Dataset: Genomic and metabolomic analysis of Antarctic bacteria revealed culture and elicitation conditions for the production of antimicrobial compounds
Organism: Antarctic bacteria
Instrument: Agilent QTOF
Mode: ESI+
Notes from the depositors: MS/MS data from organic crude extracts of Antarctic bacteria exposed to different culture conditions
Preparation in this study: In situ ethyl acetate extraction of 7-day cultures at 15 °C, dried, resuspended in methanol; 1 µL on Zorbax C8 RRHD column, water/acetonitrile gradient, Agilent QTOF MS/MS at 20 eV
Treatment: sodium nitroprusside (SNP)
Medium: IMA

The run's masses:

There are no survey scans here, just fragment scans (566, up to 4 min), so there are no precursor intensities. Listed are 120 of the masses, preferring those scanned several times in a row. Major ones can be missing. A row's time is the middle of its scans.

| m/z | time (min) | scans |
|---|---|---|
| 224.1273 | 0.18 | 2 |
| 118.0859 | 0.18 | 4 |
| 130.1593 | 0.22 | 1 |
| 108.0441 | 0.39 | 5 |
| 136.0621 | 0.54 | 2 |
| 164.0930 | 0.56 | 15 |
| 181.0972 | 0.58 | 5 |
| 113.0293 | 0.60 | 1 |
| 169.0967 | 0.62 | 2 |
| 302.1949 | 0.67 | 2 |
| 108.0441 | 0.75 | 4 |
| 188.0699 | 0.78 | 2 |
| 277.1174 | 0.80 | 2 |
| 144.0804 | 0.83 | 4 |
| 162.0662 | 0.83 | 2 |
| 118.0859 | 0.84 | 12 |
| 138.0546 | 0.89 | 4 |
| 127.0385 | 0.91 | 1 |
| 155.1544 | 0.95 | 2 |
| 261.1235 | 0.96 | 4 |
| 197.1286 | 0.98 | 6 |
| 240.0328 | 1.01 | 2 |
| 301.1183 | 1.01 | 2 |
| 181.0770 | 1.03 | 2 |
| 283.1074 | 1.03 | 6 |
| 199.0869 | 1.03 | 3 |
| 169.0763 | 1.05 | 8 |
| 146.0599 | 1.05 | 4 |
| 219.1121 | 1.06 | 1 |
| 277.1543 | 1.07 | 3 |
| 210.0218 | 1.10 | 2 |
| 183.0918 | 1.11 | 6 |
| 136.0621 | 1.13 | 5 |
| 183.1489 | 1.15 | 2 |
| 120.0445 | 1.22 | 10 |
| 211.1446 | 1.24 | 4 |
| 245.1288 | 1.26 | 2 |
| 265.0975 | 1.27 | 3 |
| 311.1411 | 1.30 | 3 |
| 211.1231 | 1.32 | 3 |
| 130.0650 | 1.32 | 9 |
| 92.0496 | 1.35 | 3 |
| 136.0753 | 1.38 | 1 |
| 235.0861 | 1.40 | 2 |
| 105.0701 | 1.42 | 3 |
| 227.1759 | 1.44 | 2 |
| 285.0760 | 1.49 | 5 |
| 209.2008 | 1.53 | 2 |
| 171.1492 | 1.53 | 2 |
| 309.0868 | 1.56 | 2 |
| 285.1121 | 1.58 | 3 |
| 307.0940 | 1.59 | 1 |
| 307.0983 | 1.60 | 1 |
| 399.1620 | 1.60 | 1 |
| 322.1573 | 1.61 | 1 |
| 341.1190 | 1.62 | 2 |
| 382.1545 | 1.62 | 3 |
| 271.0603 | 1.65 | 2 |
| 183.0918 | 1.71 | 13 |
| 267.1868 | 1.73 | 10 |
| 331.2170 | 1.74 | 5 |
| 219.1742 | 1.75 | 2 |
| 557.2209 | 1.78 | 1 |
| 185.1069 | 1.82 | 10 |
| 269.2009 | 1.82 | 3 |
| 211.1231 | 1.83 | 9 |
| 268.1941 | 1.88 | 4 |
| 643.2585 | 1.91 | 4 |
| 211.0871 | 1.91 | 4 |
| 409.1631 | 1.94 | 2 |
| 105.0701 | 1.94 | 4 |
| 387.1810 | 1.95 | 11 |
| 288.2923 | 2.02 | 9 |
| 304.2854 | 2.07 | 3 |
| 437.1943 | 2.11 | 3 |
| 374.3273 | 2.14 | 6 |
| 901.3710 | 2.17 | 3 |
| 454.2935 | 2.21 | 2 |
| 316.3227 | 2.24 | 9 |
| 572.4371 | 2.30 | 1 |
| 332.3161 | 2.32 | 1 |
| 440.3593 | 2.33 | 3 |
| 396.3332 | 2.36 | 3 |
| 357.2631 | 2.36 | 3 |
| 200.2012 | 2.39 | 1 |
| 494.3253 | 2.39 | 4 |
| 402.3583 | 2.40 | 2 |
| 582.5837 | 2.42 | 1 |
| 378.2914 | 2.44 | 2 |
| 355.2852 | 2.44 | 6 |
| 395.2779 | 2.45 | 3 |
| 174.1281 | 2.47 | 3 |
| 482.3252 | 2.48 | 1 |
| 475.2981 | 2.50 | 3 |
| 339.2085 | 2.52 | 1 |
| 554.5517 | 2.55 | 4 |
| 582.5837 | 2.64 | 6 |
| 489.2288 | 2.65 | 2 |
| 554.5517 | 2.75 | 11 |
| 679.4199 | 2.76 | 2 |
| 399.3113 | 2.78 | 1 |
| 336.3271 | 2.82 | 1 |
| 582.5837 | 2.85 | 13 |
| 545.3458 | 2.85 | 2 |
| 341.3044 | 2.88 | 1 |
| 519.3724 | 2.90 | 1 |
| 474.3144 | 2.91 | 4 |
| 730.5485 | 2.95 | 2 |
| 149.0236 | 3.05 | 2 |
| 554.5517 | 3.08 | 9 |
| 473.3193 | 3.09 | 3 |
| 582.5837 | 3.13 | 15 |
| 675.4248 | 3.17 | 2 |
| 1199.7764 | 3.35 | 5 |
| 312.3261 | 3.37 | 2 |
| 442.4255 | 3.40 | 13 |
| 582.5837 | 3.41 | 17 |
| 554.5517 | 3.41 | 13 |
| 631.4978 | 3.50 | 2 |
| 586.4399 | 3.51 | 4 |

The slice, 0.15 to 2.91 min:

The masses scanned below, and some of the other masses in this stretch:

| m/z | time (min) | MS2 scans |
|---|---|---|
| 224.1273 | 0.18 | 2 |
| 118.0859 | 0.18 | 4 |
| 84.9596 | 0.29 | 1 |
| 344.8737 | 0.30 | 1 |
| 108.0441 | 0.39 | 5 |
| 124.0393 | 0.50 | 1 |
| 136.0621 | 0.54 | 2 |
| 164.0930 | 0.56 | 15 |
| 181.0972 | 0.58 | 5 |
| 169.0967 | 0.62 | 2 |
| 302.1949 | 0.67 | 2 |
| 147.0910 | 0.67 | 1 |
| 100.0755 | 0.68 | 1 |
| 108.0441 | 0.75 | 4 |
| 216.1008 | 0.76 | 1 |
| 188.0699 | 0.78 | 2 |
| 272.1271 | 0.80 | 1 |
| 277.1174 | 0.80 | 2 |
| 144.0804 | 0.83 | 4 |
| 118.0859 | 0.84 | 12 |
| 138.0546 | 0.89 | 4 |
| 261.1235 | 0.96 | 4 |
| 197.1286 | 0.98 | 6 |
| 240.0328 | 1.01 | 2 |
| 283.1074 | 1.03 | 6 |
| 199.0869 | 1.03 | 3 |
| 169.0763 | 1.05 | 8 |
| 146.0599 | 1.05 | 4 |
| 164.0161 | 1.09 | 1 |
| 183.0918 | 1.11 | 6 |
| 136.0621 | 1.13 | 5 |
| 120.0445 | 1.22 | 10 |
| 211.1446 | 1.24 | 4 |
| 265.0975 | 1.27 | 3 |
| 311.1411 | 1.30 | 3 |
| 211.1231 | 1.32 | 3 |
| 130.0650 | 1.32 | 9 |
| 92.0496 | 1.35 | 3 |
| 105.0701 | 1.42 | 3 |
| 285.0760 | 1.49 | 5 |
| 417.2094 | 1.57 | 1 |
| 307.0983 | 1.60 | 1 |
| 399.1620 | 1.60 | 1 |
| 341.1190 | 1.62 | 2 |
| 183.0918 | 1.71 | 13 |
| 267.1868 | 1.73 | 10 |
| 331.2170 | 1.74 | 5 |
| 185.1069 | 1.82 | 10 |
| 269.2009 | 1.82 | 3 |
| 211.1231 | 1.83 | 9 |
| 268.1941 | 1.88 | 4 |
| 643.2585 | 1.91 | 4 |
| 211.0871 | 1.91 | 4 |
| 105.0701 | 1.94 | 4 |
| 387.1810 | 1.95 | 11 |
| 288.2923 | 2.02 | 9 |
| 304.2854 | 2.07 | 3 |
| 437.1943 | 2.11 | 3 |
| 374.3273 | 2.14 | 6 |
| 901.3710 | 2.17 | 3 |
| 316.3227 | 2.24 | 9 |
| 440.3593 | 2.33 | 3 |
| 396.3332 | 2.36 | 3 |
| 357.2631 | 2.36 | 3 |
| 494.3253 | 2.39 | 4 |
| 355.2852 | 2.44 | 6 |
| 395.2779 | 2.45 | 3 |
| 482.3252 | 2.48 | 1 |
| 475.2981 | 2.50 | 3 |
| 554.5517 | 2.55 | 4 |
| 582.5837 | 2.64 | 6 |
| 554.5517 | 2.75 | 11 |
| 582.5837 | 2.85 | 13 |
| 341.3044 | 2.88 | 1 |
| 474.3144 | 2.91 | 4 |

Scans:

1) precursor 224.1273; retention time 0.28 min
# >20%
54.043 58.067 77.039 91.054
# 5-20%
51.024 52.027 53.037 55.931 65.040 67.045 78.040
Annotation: The ion is C12H18NO3+. A better scan would help confirm this.
Assigned peaks: 91.054 C7H7+; 77.039 C6H5+; 65.040 C5H5+; 58.067 C3H8N+; 53.037 C4H5+; 51.024 C4H3+

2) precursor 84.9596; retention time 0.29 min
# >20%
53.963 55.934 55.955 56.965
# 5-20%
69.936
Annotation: Reads as inorganic or metal-containing ion.

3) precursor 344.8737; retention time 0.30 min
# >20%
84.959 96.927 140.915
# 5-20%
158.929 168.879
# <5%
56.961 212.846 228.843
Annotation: Reads as inorganic or metal-containing ion.

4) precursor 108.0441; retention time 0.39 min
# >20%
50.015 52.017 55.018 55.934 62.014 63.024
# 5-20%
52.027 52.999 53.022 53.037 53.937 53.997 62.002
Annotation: Likely formula C6H5NO ([M+H]+, ion C6H6NO+). A better scan would help confirm this.
Chance of each structure for C6H5NO [M+H]+: 5-methylidenepyridin-2-one, C=C1C=CC(=O)N=C1: 0.08; 3-methylidenepyridin-2-one, C=C1C=CC=NC1=O: 0.04; 1,4-benzoquinone imine, N=C1C=CC(=O)C=C1: 0.03; other: 0.85
Assigned peaks: 63.024 C5H3+ loss of CH3NO; 62.002 C4N+ loss of C2H6O; 55.018 C3H3O+ loss of C3H3N; 53.997 C2NO+ loss of C4H6; 53.037 C4H5+ loss of C2HNO

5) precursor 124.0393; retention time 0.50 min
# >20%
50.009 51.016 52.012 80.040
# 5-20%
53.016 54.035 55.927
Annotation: The ion is C6H6NO2+. A better scan would help confirm this. Much of the strong signal is not assigned to this ion.

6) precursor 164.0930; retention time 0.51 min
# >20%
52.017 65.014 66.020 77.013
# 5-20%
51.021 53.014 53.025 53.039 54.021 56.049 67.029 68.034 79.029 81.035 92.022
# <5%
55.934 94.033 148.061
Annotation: [M+H]+ of C7H9N5, probably 6-dimethylaminopurine, CN(C)c1ncnc2nc[nH]c12.
Chance of each structure for C7H9N5 [M+H]+: 6-dimethylaminopurine, CN(C)c1ncnc2nc[nH]c12: 0.85; other: 0.15
Assigned peaks: 148.061 C6H6N5+ loss of CH4; 79.029 C4H3N2+ loss of C3H7N3; 77.013 C4HN2+ loss of C3H9N3; 67.029 C3H3N2+ loss of C4H7N3; 65.014 C3HN2+ loss of C4H9N3; 56.049 C3H6N+; 53.039 C4H5+; 53.014 C2HN2+; 52.017 C3H2N+

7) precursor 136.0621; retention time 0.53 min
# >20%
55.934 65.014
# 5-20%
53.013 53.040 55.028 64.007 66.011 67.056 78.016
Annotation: The ion is C5H6N5+. A better scan would help confirm this.
Assigned peaks: 65.014 C3HN2+ loss of C2H5N3; 55.028 C2H3N2+ loss of C3H3N3; 53.013 C2HN2+ loss of C3H5N3

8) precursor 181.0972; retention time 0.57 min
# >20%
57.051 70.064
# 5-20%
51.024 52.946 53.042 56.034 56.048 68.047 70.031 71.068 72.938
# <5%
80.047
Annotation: The ion is C9H13N2O2+. A better scan would help confirm this.
Assigned peaks: 70.064 C4H8N+; 56.048 C3H6N+; 51.024 C4H3+

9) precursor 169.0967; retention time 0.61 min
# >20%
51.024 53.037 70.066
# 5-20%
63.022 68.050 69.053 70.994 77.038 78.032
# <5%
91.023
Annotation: Likely formula C8H12N2O2 ([M+H]+, ion C8H13N2O2+).
Assigned peaks: 78.032 C5H4N+ loss of C3H9NO2; 77.038 C6H5+ loss of C2H8N2O2; 70.066 C4H8N+ loss of C4H5NO2; 68.050 C4H6N+; 63.022 C5H3+; 51.024 C4H3+

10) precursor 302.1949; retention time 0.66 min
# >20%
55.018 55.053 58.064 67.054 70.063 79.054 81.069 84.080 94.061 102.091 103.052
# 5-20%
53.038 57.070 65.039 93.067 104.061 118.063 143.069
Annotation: Likely formula C15H27NO5 ([M+H]+, ion C15H28NO5+).
Chance of each structure for C15H27NO5 [M+H]+: CC1(C)CC(OC(=O)CCC(=O)O)CC(C)(C)N1CCO: 0.11; CC1(C)CC(O)CC(C)(C)N1CCOC(=O)CCC(=O)O: 0.04; other: 0.85
Assigned peaks: 143.069 C7H11O3+; 118.063 C8H8N+; 103.052 C8H7+; 102.091 C5H12NO+; 84.080 C5H10N+; 81.069 C6H9+; 79.054 C6H7+; 67.054 C5H7+; 65.039 C5H5+; 58.064 C3H8N+; 57.070 C4H9+; 55.053 C4H7+; 55.018 C3H3O+; 53.038 C4H5+

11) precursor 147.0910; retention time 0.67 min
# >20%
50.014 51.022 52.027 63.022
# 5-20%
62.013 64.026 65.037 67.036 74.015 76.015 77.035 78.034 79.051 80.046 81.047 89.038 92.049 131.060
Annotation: Tentatively Dimethylbenzimidazole, Cc1cc2nc[nH]c2cc1C (C9H10N2, [M+H]+).
Chance of each structure for C9H10N2 [M+H]+: Dimethylbenzimidazole, Cc1cc2nc[nH]c2cc1C: 0.50; 1,3-Dimethylpyrrolo[1,2-a]pyrazine, Cc1cn2cccc2c(C)n1: 0.06; 3,4-Dimethylpyrrolo[1,2-a]pyrazine, Cc1ncc2cccn2c1C: 0.05; other: 0.39
Assigned peaks: 131.060 C8H7N2+ loss of CH4; 92.049 C6H6N+ loss of C3H5N; 89.038 C7H5+ loss of C2H6N2; 78.034 C5H4N+ loss of C4H7N; 65.037 C5H5+ loss of C4H6N2; 63.022 C5H3+ loss of C4H8N2; 51.022 C4H3+ loss of C5H8N2

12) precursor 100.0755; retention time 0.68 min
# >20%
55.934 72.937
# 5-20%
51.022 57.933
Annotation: The ion is C5H10NO+. Much of the strong signal is not assigned to this ion.

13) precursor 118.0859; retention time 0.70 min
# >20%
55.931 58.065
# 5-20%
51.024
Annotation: Ion formula probably C5H12NO2+.
Assigned peaks: 58.065 C3H8N+ loss of C2H4O2; 51.024 C4H3+

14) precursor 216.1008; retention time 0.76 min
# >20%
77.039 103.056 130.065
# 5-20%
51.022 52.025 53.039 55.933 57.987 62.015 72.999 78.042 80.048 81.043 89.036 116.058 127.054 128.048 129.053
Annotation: Ion formula probably C13H14NO2+. A better scan would help confirm this.
Assigned peaks: 130.065 C9H8N+ loss of C4H6O2; 128.048 C9H6N+ loss of C4H8O2; 127.054 C10H7+ loss of C3H7NO2; 80.048 C5H6N+; 77.039 C6H5+; 53.039 C4H5+; 51.022 C4H3+

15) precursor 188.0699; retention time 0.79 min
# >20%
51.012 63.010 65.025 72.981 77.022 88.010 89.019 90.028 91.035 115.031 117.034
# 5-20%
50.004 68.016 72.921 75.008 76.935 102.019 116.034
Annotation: The ion is C11H10NO2+. A better scan would help confirm this. Much of the strong signal is not assigned to this ion.

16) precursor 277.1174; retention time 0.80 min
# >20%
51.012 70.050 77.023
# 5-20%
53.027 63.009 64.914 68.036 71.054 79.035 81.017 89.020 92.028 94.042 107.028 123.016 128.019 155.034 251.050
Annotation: The ion is C14H17N2O4+. A better scan would help confirm this.

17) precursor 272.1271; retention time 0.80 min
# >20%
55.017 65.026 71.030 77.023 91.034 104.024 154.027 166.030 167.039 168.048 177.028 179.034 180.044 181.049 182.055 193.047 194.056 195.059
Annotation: Fragments with one fitting formula: 77.023 C2H5O3+, 55.017 C3H3O+.

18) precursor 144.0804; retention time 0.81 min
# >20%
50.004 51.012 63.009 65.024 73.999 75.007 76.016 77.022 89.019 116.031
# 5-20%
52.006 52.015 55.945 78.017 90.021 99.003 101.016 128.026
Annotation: The ion is C10H10N+. A better scan would help confirm this. Much of the strong signal is not assigned to this ion.

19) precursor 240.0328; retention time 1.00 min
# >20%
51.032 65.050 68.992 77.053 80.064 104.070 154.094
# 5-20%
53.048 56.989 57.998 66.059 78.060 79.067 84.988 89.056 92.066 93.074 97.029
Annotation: Unknown.

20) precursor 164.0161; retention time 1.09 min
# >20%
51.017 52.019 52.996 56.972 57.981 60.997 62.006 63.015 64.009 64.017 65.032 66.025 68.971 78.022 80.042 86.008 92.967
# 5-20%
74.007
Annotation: No annotation.

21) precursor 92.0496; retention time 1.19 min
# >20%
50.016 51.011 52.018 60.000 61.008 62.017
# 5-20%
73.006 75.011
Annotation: Likely formula C6H5N ([M+H]+, ion C6H6N+).
Assigned peaks: 52.018 C3H2N+ loss of C3H4

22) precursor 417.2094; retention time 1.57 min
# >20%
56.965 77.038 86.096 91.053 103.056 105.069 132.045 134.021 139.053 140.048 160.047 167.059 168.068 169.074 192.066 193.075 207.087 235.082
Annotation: Fragments with one fitting formula: 86.096 C5H12N+. Possible markers: 86.096 (leucine or isoleucine immonium).

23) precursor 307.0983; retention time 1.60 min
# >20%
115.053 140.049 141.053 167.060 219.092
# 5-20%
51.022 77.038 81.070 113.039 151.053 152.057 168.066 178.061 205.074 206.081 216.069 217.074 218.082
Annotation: Fragments with one fitting formula: 113.039 C9H5+, 81.070 C6H9+.

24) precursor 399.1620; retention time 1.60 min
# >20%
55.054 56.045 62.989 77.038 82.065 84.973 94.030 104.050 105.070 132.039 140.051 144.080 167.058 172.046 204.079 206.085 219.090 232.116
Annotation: Fragments with one fitting formula: 82.065 C5H8N+, 55.054 C4H7+.

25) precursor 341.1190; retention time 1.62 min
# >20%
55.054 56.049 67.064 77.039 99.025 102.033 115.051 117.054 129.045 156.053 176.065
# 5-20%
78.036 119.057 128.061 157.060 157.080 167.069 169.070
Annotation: Fragments with one fitting formula: 56.049 C3H6N+, 55.054 C4H7+.

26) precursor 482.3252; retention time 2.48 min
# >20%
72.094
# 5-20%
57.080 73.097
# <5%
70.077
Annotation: Candidate ion formulas, none certain: C30H44NO4+ 0.10.

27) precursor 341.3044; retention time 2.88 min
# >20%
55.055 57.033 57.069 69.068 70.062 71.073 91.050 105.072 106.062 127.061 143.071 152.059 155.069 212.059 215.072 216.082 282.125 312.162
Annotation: Ion formula probably C21H41O3+. Much of the strong signal is not assigned to this ion.

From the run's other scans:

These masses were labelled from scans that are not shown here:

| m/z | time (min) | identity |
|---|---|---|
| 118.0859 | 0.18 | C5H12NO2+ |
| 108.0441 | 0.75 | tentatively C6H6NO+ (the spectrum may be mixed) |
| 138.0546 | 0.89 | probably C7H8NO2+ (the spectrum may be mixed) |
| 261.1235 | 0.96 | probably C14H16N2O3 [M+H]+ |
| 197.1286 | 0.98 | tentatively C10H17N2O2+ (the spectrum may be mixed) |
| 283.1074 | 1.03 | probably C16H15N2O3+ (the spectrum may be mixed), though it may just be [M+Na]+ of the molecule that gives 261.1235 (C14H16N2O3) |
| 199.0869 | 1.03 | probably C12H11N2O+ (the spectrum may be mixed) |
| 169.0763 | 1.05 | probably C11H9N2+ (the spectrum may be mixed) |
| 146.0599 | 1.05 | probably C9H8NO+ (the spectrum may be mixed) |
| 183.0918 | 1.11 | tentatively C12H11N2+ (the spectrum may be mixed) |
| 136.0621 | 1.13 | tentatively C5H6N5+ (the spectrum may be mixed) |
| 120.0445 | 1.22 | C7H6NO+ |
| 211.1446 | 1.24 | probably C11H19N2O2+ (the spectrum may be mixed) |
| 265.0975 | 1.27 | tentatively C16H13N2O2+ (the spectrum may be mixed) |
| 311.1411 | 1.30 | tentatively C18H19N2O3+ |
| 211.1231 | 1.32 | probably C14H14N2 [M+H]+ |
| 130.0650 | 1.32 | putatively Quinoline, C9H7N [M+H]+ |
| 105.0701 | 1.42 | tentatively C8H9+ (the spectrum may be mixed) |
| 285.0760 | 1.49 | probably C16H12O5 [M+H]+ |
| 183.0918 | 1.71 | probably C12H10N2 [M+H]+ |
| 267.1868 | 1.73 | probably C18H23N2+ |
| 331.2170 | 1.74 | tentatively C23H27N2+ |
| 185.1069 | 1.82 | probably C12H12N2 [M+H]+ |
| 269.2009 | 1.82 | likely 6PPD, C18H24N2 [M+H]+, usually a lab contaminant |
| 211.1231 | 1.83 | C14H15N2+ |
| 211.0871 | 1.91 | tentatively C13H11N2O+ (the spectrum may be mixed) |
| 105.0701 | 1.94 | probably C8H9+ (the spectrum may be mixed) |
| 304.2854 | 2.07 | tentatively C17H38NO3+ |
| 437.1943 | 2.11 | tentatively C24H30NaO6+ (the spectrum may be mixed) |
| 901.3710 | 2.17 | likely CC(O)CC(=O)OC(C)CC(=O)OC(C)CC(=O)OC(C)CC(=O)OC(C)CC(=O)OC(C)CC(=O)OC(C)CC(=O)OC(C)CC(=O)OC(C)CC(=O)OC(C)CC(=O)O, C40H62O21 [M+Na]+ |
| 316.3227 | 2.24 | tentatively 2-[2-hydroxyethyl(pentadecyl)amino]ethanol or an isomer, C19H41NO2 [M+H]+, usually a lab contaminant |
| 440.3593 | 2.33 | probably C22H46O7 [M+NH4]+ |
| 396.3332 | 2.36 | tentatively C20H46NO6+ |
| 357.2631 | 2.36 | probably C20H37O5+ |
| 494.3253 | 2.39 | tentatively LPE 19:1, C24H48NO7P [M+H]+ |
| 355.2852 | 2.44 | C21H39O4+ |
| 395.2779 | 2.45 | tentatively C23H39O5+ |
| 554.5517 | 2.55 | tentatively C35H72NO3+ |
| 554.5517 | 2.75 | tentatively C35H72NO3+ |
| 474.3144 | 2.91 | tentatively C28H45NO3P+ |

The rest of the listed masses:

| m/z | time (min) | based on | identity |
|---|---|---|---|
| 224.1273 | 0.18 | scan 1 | probably C12H18NO3+ |
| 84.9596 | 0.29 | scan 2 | probably an inorganic or metal-containing ion |
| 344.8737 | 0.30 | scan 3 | probably an inorganic or metal-containing ion |
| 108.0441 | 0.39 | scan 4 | probably C6H5NO [M+H]+ |
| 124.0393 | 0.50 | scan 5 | probably C6H6NO2+ (the spectrum may be mixed) |
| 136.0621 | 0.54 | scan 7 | probably C5H6N5+ |
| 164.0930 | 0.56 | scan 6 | likely 6-dimethylaminopurine, C7H9N5 [M+H]+ |
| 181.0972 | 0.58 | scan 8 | probably C9H13N2O2+ |
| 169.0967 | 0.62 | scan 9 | probably C8H12N2O2 [M+H]+ |
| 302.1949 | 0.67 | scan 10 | probably C15H27NO5 [M+H]+ |
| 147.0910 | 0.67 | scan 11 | tentatively Dimethylbenzimidazole, C9H10N2 [M+H]+ |
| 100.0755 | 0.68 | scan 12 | probably C5H10NO+ (the spectrum may be mixed) |
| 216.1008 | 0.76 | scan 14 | tentatively C13H14NO2+ |
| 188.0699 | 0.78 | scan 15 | probably C11H10NO2+ (the spectrum may be mixed) |
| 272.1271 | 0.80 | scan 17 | no label |
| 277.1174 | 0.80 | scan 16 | probably C14H17N2O4+ |
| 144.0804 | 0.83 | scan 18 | probably C10H10N+ (the spectrum may be mixed) |
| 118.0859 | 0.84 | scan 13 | tentatively C5H12NO2+ |
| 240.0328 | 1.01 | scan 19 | no label |
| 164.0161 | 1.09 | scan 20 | no label |
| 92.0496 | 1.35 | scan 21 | probably C6H5N [M+H]+ |
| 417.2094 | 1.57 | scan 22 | no label |
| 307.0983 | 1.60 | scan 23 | no label |
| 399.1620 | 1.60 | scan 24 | no label |
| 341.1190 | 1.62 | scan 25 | no label |
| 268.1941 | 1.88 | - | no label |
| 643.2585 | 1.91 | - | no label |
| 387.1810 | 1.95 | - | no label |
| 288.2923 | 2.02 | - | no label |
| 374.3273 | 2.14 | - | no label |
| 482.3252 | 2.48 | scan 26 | no label |
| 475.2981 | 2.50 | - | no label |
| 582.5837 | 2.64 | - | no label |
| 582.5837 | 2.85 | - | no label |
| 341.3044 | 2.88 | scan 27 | tentatively C21H41O3+ (the spectrum may be mixed) |